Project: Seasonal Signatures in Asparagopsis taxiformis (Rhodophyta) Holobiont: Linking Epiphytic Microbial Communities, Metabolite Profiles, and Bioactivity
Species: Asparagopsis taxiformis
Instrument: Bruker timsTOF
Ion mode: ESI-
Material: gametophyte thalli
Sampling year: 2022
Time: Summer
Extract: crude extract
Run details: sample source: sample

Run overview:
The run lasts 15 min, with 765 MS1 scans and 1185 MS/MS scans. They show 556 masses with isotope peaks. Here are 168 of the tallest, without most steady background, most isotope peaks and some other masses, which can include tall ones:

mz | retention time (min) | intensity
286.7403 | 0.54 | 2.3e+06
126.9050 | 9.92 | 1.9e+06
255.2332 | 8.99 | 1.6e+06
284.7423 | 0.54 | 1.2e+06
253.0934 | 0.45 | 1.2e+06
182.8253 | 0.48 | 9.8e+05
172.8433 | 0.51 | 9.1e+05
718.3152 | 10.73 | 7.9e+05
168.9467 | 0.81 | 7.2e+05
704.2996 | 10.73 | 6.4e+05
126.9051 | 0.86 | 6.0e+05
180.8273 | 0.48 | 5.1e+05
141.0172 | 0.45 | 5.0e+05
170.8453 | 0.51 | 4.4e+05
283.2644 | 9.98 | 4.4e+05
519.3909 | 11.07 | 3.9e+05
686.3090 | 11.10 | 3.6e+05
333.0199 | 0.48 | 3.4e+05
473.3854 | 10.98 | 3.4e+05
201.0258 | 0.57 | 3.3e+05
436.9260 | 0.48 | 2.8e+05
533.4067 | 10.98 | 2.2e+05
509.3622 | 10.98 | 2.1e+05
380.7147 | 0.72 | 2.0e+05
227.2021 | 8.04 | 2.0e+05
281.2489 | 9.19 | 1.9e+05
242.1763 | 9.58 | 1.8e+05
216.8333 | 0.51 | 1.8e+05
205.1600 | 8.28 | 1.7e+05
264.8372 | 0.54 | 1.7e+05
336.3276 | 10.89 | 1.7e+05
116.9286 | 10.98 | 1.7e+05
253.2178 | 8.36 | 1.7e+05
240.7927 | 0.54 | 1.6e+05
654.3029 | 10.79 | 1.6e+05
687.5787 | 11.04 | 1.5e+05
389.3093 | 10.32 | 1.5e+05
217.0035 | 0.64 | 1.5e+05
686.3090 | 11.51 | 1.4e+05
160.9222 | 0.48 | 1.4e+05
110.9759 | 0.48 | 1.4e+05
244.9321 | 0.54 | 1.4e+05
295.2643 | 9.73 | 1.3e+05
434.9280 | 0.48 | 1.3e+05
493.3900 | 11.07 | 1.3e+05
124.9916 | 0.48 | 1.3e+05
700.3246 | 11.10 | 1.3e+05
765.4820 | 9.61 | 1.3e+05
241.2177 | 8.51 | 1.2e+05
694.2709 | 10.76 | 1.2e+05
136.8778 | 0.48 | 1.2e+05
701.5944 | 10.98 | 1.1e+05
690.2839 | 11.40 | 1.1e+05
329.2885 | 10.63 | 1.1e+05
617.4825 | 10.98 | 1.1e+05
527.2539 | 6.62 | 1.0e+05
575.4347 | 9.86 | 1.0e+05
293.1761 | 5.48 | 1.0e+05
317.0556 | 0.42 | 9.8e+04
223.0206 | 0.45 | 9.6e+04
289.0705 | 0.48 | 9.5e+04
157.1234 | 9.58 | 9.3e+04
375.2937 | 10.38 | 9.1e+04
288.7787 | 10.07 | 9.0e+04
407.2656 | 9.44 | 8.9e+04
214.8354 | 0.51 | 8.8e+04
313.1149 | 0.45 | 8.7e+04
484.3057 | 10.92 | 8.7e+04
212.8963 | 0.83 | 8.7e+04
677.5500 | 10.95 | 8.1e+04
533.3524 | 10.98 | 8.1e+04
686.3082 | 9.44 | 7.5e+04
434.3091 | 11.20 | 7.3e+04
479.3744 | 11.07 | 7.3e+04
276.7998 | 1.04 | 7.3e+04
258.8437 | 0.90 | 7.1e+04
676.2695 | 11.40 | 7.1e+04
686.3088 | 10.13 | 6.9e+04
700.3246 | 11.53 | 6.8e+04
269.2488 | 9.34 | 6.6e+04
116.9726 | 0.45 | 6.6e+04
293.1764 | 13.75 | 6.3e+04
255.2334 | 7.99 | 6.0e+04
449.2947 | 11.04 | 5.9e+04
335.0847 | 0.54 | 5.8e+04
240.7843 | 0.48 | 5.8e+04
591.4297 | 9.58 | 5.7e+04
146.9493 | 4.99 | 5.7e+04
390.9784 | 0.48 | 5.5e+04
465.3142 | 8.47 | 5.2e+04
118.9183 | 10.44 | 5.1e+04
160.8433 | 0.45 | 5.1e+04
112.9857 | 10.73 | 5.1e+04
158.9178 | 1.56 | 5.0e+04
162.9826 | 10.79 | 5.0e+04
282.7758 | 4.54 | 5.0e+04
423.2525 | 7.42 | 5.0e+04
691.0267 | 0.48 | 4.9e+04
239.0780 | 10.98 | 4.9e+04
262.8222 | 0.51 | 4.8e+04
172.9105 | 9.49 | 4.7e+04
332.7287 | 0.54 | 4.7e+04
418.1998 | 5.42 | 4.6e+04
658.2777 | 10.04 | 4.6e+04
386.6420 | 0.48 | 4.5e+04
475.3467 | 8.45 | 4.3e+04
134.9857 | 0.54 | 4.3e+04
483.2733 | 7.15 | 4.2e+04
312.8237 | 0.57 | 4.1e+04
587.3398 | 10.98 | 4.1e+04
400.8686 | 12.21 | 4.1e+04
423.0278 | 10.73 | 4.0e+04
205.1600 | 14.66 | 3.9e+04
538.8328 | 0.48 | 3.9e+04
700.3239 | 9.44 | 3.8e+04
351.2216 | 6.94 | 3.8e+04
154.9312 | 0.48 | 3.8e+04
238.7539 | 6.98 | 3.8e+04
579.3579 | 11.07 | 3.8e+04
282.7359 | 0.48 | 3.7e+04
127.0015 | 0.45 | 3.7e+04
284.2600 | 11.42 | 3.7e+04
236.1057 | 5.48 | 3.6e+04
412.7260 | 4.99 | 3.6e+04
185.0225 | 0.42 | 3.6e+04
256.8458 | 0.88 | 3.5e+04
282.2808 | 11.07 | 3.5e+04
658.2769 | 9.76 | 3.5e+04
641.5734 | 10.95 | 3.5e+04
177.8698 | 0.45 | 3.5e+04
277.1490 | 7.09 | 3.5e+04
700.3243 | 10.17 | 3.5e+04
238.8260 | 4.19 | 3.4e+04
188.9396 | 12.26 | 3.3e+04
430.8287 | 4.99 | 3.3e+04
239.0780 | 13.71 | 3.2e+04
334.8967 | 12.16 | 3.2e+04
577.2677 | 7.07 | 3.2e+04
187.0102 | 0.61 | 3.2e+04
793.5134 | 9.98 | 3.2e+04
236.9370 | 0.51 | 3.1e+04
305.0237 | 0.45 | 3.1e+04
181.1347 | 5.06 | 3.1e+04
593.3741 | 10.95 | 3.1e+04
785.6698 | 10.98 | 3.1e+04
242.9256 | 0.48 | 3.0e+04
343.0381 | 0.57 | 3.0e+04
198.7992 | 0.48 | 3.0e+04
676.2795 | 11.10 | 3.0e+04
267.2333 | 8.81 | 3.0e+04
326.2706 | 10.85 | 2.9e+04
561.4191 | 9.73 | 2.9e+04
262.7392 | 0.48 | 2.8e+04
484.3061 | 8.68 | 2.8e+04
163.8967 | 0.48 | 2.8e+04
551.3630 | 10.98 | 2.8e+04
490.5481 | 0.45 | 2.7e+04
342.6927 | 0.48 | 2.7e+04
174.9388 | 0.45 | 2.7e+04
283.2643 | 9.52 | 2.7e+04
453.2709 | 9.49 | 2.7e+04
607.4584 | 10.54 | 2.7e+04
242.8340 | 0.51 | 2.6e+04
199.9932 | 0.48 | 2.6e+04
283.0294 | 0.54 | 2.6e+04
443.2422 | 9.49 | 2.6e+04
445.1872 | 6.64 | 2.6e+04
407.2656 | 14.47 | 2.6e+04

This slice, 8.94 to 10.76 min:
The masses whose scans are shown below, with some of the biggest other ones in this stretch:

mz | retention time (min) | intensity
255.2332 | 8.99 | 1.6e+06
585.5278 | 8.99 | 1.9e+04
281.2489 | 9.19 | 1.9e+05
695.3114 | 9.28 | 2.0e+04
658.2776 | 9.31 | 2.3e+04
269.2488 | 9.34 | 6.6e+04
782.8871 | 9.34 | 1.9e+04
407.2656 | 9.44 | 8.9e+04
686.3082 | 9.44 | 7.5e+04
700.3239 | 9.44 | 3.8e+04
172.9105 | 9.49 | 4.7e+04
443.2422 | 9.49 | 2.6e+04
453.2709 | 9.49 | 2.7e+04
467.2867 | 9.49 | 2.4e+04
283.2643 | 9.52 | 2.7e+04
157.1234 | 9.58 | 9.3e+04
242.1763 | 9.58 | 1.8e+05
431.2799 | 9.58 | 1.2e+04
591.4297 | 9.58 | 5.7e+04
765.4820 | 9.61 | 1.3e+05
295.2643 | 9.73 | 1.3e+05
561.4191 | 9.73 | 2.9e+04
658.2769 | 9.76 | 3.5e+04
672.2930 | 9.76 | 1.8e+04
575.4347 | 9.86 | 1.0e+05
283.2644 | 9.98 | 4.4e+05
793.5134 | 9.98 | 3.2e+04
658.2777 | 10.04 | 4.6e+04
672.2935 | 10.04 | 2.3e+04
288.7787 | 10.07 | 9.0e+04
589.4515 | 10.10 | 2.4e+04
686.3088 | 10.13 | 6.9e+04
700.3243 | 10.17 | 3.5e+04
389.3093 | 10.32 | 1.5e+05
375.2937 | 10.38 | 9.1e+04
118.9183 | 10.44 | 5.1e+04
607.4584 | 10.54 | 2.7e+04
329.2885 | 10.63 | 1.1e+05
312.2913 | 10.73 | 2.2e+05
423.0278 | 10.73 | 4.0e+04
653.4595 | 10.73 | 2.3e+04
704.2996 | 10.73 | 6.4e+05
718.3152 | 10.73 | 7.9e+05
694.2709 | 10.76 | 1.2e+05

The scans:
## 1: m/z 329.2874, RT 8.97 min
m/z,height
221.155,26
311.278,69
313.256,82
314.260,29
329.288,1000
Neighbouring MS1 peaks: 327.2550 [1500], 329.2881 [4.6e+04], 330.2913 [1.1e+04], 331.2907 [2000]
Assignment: Ion formula probably C20H41OS-. This scan alone may not settle the call. (p = 0.79).
Assigned peaks: 329.288 precursor; 313.256 C19H37OS- (CH4 lost); 311.278 C20H39S- (H2O lost)

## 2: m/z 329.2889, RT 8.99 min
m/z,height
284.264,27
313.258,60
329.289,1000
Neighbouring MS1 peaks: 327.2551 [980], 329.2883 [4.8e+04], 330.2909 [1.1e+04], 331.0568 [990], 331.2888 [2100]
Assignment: Ion formula probably C20H41OS-. This scan alone may not settle the call. (p = 0.79).
Assigned peaks: 329.289 precursor; 313.258 C19H37OS- (CH4 lost)

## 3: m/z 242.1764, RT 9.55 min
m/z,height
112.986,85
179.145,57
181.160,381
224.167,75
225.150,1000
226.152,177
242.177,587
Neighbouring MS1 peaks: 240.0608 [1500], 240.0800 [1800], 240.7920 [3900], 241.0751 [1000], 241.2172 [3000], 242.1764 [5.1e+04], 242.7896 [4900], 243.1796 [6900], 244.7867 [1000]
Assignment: Likely formula C13H25NO3 ([M-H]-, ion C13H24NO3-). (p = 0.99).
Assigned peaks: 242.177 precursor; 225.150 C13H21O3- (NH3 lost); 224.167 C13H22NO2- (H2O lost); 181.160 C12H21O- (CH3NO2 lost); 179.145 C12H19O- (CH5NO2 lost)
Chance of each structure for C13H25NO3 [M-H]-: 13-amino-13-oxotridecanoic acid, NC(=O)CCCCCCCCCCCC(=O)O (in silico) (0.18); other (0.82)

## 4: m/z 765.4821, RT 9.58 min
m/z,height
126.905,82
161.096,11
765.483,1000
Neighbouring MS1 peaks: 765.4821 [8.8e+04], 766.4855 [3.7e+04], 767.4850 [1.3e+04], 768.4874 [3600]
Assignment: The ion is C39H73O12S-. This scan alone may not settle the call.

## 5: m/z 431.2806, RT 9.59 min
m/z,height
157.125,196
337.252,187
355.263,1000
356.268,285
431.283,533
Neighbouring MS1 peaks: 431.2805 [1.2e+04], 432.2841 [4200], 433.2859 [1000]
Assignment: Likely formula C26H40O5 ([M-H]-, ion C26H39O5-). (p = 0.74).
Assigned peaks: 431.283 precursor; 355.263 C24H35O2- (C2H4O3 lost)
Chance of each structure for C26H40O5 [M-H]-: CCCCC1C(=CCCC(=O)O)C2(OC)CCC(O)C(C#CC(O)C3CCCCC3)C12 (0.28); other (0.72)

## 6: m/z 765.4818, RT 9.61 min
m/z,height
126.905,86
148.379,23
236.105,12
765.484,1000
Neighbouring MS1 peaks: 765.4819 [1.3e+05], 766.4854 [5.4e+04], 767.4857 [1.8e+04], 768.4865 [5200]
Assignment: The ion is C39H73O12S-. This scan alone may not settle the call.

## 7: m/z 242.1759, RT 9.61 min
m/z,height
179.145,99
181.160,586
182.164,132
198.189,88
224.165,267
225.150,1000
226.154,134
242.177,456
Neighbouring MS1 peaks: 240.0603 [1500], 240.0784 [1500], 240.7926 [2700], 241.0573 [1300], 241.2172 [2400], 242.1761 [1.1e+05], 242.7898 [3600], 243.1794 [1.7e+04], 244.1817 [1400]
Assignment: Likely formula C13H25NO3 ([M-H]-, ion C13H24NO3-). (p = 0.98).
Assigned peaks: 242.177 precursor; 225.150 C13H21O3- (NH3 lost); 224.165 C13H22NO2- (H2O lost); 181.160 C12H21O- (CH3NO2 lost)
Chance of each structure for C13H25NO3 [M-H]-: 13-amino-13-oxotridecanoic acid, NC(=O)CCCCCCCCCCCC(=O)O (in silico) (0.17); other (0.83)

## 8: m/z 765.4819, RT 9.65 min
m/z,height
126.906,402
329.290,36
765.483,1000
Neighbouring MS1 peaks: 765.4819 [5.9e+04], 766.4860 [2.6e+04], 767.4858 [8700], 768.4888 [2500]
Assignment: The ion is C39H73O12S-. This scan alone may not settle the call.

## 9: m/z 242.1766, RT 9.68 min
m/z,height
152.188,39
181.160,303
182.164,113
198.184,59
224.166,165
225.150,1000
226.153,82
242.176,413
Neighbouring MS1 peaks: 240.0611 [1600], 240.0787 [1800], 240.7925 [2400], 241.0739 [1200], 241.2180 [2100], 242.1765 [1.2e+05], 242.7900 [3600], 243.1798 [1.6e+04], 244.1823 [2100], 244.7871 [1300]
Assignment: Likely formula C13H25NO3 ([M-H]-, ion C13H24NO3-). (p = 0.99).
Assigned peaks: 242.176 precursor; 225.150 C13H21O3- (NH3 lost); 224.166 C13H22NO2- (H2O lost); 181.160 C12H21O- (CH3NO2 lost)
Chance of each structure for C13H25NO3 [M-H]-: 13-amino-13-oxotridecanoic acid, NC(=O)CCCCCCCCCCCC(=O)O (in silico) (0.17); other (0.83)

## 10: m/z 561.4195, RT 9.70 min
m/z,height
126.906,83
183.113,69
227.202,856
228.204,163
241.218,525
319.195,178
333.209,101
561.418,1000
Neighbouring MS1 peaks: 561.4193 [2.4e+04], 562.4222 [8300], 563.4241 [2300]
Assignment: Ion formula probably C31H61O6S-. (p = 0.61).
Assigned peaks: 561.418 precursor; 319.195 C16H31O4S-; 241.218 C15H29O2-; 227.202 C14H27O2-

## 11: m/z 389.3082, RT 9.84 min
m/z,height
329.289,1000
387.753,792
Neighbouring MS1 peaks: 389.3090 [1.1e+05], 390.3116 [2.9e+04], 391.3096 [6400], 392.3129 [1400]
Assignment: The ion is C25H41O3-. This scan alone may not settle the call. Some main peaks are unassigned, so the spectrum may be mixed.

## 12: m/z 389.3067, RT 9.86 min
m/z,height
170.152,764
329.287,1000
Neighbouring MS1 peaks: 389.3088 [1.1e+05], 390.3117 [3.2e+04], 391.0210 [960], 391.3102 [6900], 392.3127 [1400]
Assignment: The ion is C25H41O3-. This scan alone may not settle the call.

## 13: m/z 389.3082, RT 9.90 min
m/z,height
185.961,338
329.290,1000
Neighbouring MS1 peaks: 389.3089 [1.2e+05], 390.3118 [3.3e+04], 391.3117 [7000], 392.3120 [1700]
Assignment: The ion is C25H41O3-. This scan alone may not settle the call. Some main peaks are unassigned, so the spectrum may be mixed.

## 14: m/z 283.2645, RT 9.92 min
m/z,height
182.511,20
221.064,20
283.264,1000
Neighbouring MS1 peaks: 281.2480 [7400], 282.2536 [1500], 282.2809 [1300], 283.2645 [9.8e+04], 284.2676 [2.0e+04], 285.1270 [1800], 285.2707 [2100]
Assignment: The ion is C18H35O2-. This scan alone may not settle the call.

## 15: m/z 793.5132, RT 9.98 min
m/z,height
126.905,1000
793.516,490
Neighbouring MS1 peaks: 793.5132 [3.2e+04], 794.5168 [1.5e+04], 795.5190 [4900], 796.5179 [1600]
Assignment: Ion formula probably C41H77O12S-. This scan alone may not settle the call. Some main peaks are unassigned, so the spectrum may be mixed.

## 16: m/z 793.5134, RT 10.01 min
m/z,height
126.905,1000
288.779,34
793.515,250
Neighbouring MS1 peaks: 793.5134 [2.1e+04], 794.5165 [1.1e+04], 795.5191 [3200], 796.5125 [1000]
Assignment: Ion formula probably C41H77O12S-. This scan alone may not settle the call. Some main peaks are unassigned, so the spectrum may be mixed.

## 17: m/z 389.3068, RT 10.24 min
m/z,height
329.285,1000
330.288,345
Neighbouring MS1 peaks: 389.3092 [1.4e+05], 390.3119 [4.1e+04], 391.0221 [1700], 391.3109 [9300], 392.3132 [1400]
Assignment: The ion is C25H41O3-. This scan alone may not settle the call. (p = 0.96).
Assigned peaks: 329.285 C23H37O- (C2H4O2 lost)
Chance of each structure for C23H38O [M+CH3COO]-: 3-heptadec-7-enylphenol, CCCCCCCCCC=CCCCCCCc1cccc(O)c1 (0.16); other (0.84)

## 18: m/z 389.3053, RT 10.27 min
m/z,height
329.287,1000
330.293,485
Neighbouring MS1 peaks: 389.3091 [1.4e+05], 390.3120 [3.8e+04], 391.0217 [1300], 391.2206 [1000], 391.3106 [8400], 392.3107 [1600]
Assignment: Ion formula probably C25H41O3-. This scan alone may not settle the call.

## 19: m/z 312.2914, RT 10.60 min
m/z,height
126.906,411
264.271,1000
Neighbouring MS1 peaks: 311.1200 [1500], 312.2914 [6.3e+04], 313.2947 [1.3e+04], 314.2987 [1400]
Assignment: The ion is C19H38NO2-. This scan alone may not settle the call. (p = 0.95).
Assigned peaks: 264.271 C18H34N- (CH4O2 lost)

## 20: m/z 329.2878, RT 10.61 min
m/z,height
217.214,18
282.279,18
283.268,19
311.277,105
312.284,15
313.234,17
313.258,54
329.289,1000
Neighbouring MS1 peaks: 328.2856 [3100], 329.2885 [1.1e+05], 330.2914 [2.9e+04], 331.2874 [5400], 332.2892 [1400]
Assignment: Ion formula probably C19H38NO3-. The selected precursor is its M+1 isotope peak.

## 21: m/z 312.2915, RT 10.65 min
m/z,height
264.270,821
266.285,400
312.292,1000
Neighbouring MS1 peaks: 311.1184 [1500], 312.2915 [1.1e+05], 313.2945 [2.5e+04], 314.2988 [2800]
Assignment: The ion is C19H38NO2-. (p = 1.00).
Assigned peaks: 312.292 precursor; 266.285 C18H36N- (CH2O2 lost); 264.270 C18H34N- (CH4O2 lost)

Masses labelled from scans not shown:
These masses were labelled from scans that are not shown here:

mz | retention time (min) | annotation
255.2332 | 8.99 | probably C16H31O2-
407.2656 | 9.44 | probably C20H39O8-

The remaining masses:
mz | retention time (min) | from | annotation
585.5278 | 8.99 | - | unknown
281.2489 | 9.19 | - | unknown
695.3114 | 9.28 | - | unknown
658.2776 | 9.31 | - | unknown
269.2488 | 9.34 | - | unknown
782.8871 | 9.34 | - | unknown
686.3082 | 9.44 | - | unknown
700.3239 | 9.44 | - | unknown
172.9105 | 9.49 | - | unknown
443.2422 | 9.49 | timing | probably [M+Cl]- of the molecule that gives 407.2656 (C20H40O8)
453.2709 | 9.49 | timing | probably [M+HCOO]- of the molecule that gives 407.2656 (C20H40O8)
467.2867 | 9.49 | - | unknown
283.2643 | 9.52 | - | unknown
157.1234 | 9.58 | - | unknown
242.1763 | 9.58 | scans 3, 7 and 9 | probably C13H25NO3 [M-H]-
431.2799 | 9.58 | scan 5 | probably C26H40O5 [M-H]-
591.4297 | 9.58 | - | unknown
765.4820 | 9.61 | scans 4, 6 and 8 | probably C39H73O12S-
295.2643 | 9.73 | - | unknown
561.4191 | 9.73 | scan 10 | tentatively C31H61O6S-
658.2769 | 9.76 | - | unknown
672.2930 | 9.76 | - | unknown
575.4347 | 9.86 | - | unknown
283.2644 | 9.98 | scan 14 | probably C18H35O2-
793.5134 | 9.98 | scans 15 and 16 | tentatively C41H77O12S- (the spectrum may be mixed)
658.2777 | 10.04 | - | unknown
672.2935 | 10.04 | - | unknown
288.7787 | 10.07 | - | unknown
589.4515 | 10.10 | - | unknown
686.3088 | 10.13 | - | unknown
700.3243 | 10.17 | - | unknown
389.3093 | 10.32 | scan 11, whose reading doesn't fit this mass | unknown
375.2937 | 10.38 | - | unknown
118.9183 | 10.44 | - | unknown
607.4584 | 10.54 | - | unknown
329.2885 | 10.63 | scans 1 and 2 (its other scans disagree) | tentatively C20H41OS-
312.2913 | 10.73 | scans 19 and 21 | probably C19H38NO2-
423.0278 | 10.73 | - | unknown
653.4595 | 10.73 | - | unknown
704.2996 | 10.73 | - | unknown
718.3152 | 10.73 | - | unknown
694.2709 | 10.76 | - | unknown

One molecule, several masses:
- At 9.44 min, 3 masses probably come from one molecule, C20H40O8: 407.2656 [M-H]-, 453.2709 [M+HCOO]- and 443.2422 [M+Cl]-.